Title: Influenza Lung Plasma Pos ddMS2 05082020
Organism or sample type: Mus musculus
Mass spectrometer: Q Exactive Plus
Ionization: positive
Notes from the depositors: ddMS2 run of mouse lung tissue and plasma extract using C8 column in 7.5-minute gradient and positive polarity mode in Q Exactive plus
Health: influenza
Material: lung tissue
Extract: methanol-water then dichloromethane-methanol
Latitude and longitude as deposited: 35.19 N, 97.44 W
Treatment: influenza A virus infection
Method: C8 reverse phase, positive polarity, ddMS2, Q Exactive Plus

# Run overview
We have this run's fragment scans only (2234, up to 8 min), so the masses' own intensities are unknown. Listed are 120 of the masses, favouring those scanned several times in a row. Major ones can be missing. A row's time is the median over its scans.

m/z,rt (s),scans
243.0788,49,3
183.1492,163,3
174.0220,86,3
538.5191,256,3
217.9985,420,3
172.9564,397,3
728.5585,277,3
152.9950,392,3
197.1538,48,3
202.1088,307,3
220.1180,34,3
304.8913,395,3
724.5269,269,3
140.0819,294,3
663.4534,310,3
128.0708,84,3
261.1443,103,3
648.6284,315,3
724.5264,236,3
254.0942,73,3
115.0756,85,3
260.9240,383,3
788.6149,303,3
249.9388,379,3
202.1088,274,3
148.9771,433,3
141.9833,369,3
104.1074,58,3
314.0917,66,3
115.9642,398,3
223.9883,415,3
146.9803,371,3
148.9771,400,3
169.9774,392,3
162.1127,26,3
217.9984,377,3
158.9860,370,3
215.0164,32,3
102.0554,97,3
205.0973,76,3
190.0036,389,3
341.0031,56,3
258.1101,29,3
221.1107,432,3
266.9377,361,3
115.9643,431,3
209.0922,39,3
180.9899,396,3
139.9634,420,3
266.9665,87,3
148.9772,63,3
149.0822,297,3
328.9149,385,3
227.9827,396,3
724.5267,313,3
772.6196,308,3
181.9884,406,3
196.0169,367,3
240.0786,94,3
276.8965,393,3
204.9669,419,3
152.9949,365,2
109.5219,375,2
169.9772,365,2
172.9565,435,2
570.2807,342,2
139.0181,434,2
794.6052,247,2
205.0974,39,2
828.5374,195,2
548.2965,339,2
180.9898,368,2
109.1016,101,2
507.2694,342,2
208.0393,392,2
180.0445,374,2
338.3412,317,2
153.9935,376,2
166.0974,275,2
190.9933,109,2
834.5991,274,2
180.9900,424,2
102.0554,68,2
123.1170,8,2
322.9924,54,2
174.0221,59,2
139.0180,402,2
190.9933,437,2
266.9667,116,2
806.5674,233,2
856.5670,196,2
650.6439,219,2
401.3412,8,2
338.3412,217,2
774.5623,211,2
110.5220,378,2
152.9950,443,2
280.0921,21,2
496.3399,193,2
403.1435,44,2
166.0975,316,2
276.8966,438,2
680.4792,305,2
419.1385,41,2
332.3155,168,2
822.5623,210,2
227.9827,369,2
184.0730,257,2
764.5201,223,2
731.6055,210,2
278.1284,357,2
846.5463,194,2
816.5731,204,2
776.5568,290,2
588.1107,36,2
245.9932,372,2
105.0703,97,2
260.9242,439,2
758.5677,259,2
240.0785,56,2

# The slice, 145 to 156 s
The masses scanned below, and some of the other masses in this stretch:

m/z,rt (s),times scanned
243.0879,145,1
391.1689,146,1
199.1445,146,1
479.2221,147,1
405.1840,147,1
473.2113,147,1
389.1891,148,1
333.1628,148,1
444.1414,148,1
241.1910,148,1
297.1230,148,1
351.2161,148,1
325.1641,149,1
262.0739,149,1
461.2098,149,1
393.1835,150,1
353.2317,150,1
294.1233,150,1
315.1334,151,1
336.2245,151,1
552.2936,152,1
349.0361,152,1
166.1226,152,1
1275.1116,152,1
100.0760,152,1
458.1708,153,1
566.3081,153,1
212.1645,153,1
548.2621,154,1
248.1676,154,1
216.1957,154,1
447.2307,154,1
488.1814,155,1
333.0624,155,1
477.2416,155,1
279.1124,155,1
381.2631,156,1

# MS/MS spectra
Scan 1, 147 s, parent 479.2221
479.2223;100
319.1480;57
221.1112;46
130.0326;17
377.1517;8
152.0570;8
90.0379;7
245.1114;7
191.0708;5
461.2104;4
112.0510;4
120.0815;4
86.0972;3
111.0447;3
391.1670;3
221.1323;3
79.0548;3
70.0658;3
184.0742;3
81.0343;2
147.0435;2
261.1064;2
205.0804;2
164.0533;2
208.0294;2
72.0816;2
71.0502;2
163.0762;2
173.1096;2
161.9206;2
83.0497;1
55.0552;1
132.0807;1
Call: Small ions: 120.0815 C8H10N+, 112.0510 C4H6N3O+, 111.0447 C6H7O2+, 86.0972 C5H12N+. Ranked ion formulas (unconfirmed): C25H31N6O2S+, score 0.14. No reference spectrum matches.

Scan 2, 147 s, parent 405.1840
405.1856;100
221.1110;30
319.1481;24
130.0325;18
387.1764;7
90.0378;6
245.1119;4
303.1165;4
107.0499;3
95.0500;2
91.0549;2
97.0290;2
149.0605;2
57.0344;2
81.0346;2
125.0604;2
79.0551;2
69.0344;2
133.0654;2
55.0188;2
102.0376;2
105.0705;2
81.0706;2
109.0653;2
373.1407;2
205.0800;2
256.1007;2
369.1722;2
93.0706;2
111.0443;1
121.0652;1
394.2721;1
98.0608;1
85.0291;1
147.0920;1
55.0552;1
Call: Neutral losses: H2O to 387.1764. Ranked ion formulas (unconfirmed): C21H29N2O4S+, score 0.82. If right, neutral C21H28N2O4S, [M+H]+. If C21H29N2O4S+: assigned ions: 387.1764 C21H27N2O3S+, 319.1481 C17H23N2O2S+, 303.1165 C16H19N2O2S+, 245.1119 C14H17N2S+, 221.1110 C12H17N2S+, 205.0800 C11H13N2S+, 149.0605 C9H9O2+, 147.0920 C9H11N2+, 133.0654 C9H9O+, 130.0325 C5H8NOS+, 125.0604 C7H9O2+, 121.0652 C8H9O+, 111.0443 C6H7O2+, 109.0653 C7H9O+, 107.0499 C7H7O+, 105.0705 C8H9+, 102.0376 C4H8NS+, 98.0608 C5H8NO+, 97.0290 C5H5O2+, 95.0500 C6H7O+, 93.0706 C7H9+, 91.0549 C7H7+, 90.0378 C3H8NS+, 85.0291 C4H5O2+, 81.0706 C6H9+, 81.0346 C5H5O+, 79.0551 C6H7+, 69.0344 C4H5O+, 57.0344 C3H5O+, 55.0552 C4H7+, 55.0188 C3H3O+. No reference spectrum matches.

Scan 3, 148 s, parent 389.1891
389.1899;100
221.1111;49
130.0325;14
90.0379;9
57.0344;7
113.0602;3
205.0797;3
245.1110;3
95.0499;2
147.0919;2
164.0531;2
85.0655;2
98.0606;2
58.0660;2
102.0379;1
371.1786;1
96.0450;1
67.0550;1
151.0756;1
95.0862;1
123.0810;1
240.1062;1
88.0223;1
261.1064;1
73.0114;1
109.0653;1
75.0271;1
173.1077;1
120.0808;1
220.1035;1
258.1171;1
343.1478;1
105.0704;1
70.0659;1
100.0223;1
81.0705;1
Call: Likely formula C21H28N2O3S ([M+H]+, ion C21H29N2O3S+). (p = 0.84). Likely class: Benzene and substituted derivatives.
Assigned peaks: m/z 57.0344 C3H5O+; m/z 90.0379 C3H8NS+; m/z 95.0499 C6H7O+; m/z 113.0602 C6H9O2+; m/z 130.0325 C5H8NOS+; m/z 147.0919 C9H11N2+; m/z 205.0797 C11H13N2S+ (loss of C10H16O3); m/z 221.1111 C12H17N2S+ (loss of C9H12O3); m/z 245.1110 C14H17N2S+ (loss of C7H12O3); m/z 389.1899 C21H29N2O3S+ (precursor)

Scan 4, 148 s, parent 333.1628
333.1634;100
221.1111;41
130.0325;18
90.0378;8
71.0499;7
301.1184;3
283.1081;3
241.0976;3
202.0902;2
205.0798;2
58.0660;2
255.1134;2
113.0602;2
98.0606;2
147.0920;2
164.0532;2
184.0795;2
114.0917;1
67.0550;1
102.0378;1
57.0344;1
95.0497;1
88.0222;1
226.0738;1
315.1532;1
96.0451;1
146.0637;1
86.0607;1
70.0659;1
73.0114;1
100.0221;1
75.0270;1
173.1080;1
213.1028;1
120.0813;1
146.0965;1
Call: Ranked ion formulas (unconfirmed): C18H25N2O2S+, score 0.87. If right, neutral C18H24N2O2S, [M+H]+. If C18H25N2O2S+: peaks explained: 255.1134 C15H15N2O2+, 241.0976 C14H13N2O2+, 221.1111 C12H17N2S+, 205.0798 C11H13N2S+, 202.0902 C9H16NO2S+, 130.0325 C5H8NOS+, 113.0602 C6H9O2+, 98.0606 C5H8NO+, 90.0378 C3H8NS+, 71.0499 C4H7O+, 58.0660 C3H8N+. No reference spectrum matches.

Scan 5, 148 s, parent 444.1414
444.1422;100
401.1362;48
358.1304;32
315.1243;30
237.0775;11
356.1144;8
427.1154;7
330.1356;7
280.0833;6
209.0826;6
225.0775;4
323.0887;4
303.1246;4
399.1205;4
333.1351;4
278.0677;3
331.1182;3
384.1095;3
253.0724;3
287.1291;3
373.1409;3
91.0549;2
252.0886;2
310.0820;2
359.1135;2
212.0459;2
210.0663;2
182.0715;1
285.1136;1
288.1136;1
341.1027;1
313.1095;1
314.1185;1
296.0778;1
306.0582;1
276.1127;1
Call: Likely metal adduct ion. (p = 0.58)

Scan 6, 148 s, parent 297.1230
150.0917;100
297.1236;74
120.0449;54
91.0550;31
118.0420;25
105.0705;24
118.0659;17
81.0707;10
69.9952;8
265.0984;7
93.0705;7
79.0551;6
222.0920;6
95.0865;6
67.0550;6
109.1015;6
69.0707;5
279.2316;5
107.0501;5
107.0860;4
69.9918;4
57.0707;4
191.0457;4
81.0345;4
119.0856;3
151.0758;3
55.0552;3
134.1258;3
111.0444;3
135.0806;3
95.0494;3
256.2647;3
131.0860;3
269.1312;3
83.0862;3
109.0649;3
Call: Likely formula C17H16N2O3 ([M+H]+, ion C17H17N2O3+). (p = 0.81).
Assigned peaks: m/z 57.0707 C4H9+; m/z 67.0550 C5H7+; m/z 69.0707 C5H9+; m/z 69.9918 C2NO2+; m/z 79.0551 C6H7+; m/z 81.0707 C6H9+; m/z 91.0550 C7H7+; m/z 93.0705 C7H9+; m/z 95.0865 C7H11+; m/z 105.0705 C8H9+ (loss of C9H8N2O3); m/z 107.0501 C7H7O+ (loss of C10H10N2O2); m/z 107.0860 C8H11+ (loss of C9H6N2O3); m/z 118.0420 C8H6O+•; m/z 118.0659 C8H8N+ (loss of C9H9NO3); m/z 120.0449 C7H6NO+ (loss of C10H11NO2); m/z 150.0917 C9H12NO+ (loss of C8H5NO2); m/z 222.0920 C15H12NO+ (loss of C2H5NO2); m/z 265.0984 C16H13N2O2+ (loss of CH4O); m/z 297.1236 C17H17N2O3+ (precursor)

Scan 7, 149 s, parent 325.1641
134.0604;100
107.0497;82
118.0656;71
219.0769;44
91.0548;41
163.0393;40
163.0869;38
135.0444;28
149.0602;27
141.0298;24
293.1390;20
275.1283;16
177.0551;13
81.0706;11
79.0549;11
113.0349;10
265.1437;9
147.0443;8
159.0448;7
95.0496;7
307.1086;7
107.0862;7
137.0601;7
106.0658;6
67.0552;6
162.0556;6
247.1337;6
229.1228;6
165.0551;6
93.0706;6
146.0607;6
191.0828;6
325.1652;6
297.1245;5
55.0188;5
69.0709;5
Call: Ion formula probably C17H25O6+. (p = 0.56).
Assigned peaks: m/z 55.0188 C3H3O+; m/z 67.0552 C5H7+; m/z 69.0709 C5H9+; m/z 79.0549 C6H7+; m/z 81.0706 C6H9+; m/z 91.0548 C7H7+; m/z 93.0706 C7H9+; m/z 95.0496 C6H7O+; m/z 107.0497 C7H7O+; m/z 107.0862 C8H11+; m/z 135.0444 C8H7O2+ (loss of C9H18O4); m/z 137.0601 C8H9O2+ (loss of C9H16O4); m/z 147.0443 C9H7O2+ (loss of C8H18O4); m/z 149.0602 C9H9O2+ (loss of C8H16O4); m/z 159.0448 C10H7O2+; m/z 163.0393 C9H7O3+ (loss of C8H18O3); m/z 165.0551 C9H9O3+ (loss of C8H16O3); m/z 177.0551 C10H9O3+ (loss of C7H16O3); m/z 229.1228 C15H17O2+; m/z 247.1337 C15H19O3+ (loss of C2H6O3); m/z 265.1437 C15H21O4+ (loss of C2H4O2); m/z 275.1283 C16H19O4+; m/z 293.1390 C16H21O5+ (loss of CH4O); m/z 325.1652 C17H25O6+ (precursor)

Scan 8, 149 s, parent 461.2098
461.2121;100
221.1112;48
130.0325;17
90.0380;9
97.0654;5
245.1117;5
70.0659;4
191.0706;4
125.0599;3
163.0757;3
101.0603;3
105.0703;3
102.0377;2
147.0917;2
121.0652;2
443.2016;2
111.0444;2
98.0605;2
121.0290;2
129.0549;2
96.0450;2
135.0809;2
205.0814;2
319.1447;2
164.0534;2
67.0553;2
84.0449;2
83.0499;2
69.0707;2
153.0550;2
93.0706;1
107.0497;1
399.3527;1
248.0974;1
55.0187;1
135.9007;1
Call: Ranked ion formulas (unconfirmed): C24H33N2O5S+, score 0.77. If right, neutral C24H32N2O5S, [M+H]+. If C24H33N2O5S+: assigned ions: 443.2016 C24H31N2O4S+, 245.1117 C14H17N2S+, 221.1112 C12H17N2S+, 191.0706 C11H11O3+, 163.0757 C10H11O2+, 147.0917 C9H11N2+, 130.0325 C5H8NOS+, 125.0599 C7H9O2+, 121.0652 C8H9O+, 111.0444 C6H7O2+, 105.0703 C8H9+, 102.0377 C4H8NS+, 101.0603 C5H9O2+, 98.0605 C5H8NO+, 97.0654 C6H9O+, 90.0380 C3H8NS+, 70.0659 C4H8N+. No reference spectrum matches.

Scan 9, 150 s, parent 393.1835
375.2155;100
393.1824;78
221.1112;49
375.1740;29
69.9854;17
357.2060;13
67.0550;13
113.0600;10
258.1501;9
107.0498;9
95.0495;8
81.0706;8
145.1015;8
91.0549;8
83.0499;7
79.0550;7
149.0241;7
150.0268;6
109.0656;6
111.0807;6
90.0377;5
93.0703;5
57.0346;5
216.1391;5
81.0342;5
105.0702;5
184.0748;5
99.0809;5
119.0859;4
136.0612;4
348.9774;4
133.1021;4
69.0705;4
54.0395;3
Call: Small ions: 145.1015 C11H13+, 109.0656 C7H9O+, 107.0498 C7H7O+, 95.0495 C6H7O+, 93.0703 C7H9+, 91.0549 C7H7+, 83.0499 C5H7O+, 81.0706 C6H9+, 79.0550 C6H7+, 67.0550 C5H7+, 57.0346 C3H5O+. Formula: undetermined. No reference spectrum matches.

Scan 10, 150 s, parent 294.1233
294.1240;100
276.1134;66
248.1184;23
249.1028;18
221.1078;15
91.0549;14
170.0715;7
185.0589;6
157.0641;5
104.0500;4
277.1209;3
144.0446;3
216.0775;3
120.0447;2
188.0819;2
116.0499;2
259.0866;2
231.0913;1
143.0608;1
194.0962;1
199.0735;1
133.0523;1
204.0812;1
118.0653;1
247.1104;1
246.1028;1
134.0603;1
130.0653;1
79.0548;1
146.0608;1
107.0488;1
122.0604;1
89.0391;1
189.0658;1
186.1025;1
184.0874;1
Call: Likely formula C17H15N3O2 ([M+H]+, ion C17H16N3O2+).

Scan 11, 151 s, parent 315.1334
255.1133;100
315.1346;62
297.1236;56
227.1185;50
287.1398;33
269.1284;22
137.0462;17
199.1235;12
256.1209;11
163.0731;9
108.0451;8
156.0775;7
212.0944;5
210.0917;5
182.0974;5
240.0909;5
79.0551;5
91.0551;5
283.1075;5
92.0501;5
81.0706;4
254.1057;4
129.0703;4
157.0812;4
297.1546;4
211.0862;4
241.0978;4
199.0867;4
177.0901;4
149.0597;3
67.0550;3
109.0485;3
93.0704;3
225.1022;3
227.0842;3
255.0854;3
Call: Tentatively C=CC1=C(C)C(=O)NC1=Cc1[nH]c(C=O)c(CCC(=O)O)c1C or a related isomer (C17H18N2O4, [M+H]+). (p = 0.51). Likely class: Tetrapyrroles and derivatives.
Chance of each structure for C17H18N2O4 [M+H]+: C=CC1=C(C)C(=O)NC1=Cc1[nH]c(C=O)c(CCC(=O)O)c1C: 0.41; C=CC1=C(C)C(=Cc2[nH]c(C=O)c(CCC(=O)O)c2C)NC1=O: 0.23; not listed: 0.36
Assigned peaks: m/z 79.0551 C6H7+; m/z 81.0706 C6H9+; m/z 91.0551 C7H7+; m/z 92.0501 C6H6N+; m/z 108.0451 C6H6NO+; m/z 129.0703 C10H9+ (loss of C7H10N2O4); m/z 163.0731 C5H11N2O4+ (loss of C12H8); m/z 182.0974 C13H12N+ (loss of C4H7NO4); m/z 199.1235 C13H15N2+ (loss of C4H4O4); m/z 210.0917 C14H12NO+ (loss of C3H7NO3); m/z 227.1185 C14H15N2O+ (loss of C3H4O3); m/z 255.1133 C15H15N2O2+ (loss of C2H4O2); m/z 287.1398 C16H19N2O3+ (loss of CO); m/z 315.1346 C17H19N2O4+ (precursor)

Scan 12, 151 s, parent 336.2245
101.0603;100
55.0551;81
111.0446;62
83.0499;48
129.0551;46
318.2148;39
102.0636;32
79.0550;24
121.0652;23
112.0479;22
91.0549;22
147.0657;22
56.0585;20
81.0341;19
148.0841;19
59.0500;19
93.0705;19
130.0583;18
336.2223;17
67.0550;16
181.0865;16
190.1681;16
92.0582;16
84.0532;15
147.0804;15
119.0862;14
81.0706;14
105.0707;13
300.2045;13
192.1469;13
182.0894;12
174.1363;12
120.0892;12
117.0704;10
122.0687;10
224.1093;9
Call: Composition C20H31O4+; not identified further. The selected precursor is its M+1 isotope peak. (p = 0.92)

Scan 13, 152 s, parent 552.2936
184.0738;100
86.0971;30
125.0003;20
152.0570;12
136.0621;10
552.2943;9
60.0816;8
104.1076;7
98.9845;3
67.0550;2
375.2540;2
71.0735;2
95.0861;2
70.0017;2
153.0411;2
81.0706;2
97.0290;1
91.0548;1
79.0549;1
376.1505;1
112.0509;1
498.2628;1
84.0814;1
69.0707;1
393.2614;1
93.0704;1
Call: Small ions: 104.1076 C5H14NO+, 86.0971 C5H12N+, 60.0816 C3H10N+. Formula: undetermined. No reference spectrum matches.

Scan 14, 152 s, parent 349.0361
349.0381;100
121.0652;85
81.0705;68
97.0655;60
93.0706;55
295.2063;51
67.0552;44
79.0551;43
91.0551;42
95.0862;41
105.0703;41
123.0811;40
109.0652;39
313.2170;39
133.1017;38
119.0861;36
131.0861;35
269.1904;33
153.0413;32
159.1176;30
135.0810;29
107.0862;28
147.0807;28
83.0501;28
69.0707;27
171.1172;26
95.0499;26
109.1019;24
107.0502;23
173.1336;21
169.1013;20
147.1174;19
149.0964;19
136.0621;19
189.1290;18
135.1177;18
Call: Small ions: 147.1174 C11H15+, 135.1177 C10H15+, 135.0810 C9H11O+, 133.1017 C10H13+, 131.0861 C10H11+, 123.0811 C8H11O+, 119.0861 C9H11+, 109.1019 C8H13+, 109.0652 C7H9O+, 107.0862 C8H11+, 107.0502 C7H7O+, 105.0703 C8H9+, 97.0655 C6H9O+, 95.0862 C7H11+, 95.0499 C6H7O+, 93.0706 C7H9+, 91.0551 C7H7+, 83.0501 C5H7O+, 81.0705 C6H9+, 79.0551 C6H7+, 69.0707 C5H9+, 67.0552 C5H7+. Ranked ion formulas (unconfirmed): C10H14N4O6PS+, score 0.09. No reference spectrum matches.

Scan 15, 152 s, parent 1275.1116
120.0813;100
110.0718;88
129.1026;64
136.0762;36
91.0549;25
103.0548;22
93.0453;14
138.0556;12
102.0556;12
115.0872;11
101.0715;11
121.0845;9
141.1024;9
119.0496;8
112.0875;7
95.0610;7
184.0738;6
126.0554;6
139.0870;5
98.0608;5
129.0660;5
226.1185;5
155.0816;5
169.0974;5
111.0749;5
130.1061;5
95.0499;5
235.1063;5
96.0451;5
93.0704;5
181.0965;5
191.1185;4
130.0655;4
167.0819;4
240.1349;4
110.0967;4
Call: Small ions: 138.0556 C7H8NO2+, 129.0660 C5H9N2O2+, 120.0813 C8H10N+, 115.0872 C5H11N2O+, 112.0875 C5H10N3+, 110.0718 C5H8N3+, 103.0548 C8H7+, 102.0556 C4H8NO2+, 101.0715 C4H9N2O+, 98.0608 C5H8NO+, 95.0610 C5H7N2+, 93.0453 C5H5N2+, 91.0549 C7H7+. Formula: undetermined. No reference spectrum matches.

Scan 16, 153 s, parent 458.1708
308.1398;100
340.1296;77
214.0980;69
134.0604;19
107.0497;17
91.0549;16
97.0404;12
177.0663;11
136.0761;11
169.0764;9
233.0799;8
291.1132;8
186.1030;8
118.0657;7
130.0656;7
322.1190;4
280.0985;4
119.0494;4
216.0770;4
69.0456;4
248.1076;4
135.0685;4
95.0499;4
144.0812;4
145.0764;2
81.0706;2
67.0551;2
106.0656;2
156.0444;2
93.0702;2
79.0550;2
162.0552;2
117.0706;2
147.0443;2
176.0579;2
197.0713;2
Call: Likely formula C26H23N3O5 ([M+H]+, ion C26H24N3O5+). (p = 0.70).
Assigned peaks: m/z 91.0549 C7H7+; m/z 97.0404 C4H5N2O+; m/z 107.0497 C7H7O+; m/z 118.0657 C8H8N+; m/z 119.0494 C8H7O+; m/z 130.0656 C9H8N+; m/z 134.0604 C8H8NO+; m/z 136.0761 C8H10NO+; m/z 169.0764 C11H9N2+; m/z 177.0663 C9H9N2O2+; m/z 186.1030 C11H12N3+; m/z 214.0980 C12H12N3O+; m/z 216.0770 C11H10N3O2+; m/z 280.0985 C17H14NO3+ (loss of C9H10N2O2); m/z 291.1132 C18H15N2O2+ (loss of C8H9NO3); m/z 308.1398 C18H18N3O2+ (loss of C8H6O3); m/z 322.1190 C18H16N3O3+ (loss of C8H8O2); m/z 340.1296 C18H18N3O4+ (loss of C8H6O)

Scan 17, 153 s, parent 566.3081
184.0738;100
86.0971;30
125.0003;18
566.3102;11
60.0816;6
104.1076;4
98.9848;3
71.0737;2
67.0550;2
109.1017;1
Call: Ion formula probably C24H50NNaO10P+. Another ion of the same compound would help confirm this. (p = 0.74).
Assigned peaks: m/z 60.0816 C3H10N+; m/z 86.0971 C5H12N+; m/z 104.1076 C5H14NO+; m/z 566.3102 C24H50NNaO10P+ (precursor)

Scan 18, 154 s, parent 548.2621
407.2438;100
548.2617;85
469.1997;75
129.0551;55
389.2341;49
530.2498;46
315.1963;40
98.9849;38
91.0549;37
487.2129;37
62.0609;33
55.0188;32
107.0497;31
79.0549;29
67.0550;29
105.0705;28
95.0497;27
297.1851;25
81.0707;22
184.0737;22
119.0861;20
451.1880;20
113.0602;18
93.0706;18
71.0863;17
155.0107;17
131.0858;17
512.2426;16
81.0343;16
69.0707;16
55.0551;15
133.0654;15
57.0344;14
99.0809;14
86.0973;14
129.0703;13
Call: Neutral losses: 2 H2O to 512.2426. Ranked ion formulas (unconfirmed): C25H43NO10P+, score 0.76; C30H39NNaO7+, score 0.19. If right, neutral C25H42NO10P, [M+H]+. If C25H43NO10P+: fragment formulas: 512.2426 C25H39NO8P+, 487.2129 C23H36O9P+, 469.1997 C23H34O8P+, 407.2438 C23H35O6+, 389.2341 C23H33O5+, 297.1851 C13H30O5P+, 184.0737 C5H15NO4P+, 155.0107 C3H8O5P+, 133.0654 C9H9O+, 131.0858 C10H11+, 129.0703 C10H9+, 129.0551 C6H9O3+, 119.0861 C9H11+, 113.0602 C6H9O2+, 107.0497 C7H7O+, 105.0705 C8H9+, 99.0809 C6H11O+, 98.9849 H4O4P+, 95.0497 C6H7O+, 93.0706 C7H9+, 91.0549 C7H7+, 86.0973 C5H12N+, 81.0707 C6H9+, 81.0343 C5H5O+, 79.0549 C6H7+, 71.0863 C5H11+, 69.0707 C5H9+, 67.0550 C5H7+, 62.0609 C2H8NO+, 57.0344 C3H5O+, 55.0551 C4H7+, 55.0188 C3H3O+. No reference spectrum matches.

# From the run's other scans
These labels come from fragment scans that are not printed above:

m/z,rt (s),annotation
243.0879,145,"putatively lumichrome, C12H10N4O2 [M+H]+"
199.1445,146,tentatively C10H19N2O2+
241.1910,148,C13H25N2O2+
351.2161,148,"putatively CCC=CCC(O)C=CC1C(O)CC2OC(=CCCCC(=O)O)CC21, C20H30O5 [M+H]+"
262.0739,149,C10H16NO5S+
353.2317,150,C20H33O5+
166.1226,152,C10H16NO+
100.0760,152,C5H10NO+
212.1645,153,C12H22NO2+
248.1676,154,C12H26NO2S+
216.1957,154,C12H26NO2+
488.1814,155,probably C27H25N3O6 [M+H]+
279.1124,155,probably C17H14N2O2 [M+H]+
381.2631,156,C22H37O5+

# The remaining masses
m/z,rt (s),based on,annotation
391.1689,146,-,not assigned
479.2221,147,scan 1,not assigned
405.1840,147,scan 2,not assigned
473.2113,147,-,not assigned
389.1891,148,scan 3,probably C21H28N2O3S [M+H]+
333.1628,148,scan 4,not assigned
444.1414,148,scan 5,probably a metal adduct ion
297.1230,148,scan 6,probably C17H16N2O3 [M+H]+
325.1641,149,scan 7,tentatively C17H25O6+
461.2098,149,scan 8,not assigned
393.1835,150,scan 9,not assigned
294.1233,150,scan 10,probably C17H15N3O2 [M+H]+
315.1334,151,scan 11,"tentatively C=CC1=C(C)C(=O)NC1=Cc1[nH]c(C=O)c(CCC(=O)O)c1C or an isomer, C17H18N2O4 [M+H]+"
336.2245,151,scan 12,perhaps an isotope peak of C20H31O4+
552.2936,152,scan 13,not assigned
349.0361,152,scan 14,not assigned
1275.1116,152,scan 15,not assigned
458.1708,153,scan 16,probably C26H23N3O5 [M+H]+
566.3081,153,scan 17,tentatively C24H50NNaO10P+
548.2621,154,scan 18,not assigned
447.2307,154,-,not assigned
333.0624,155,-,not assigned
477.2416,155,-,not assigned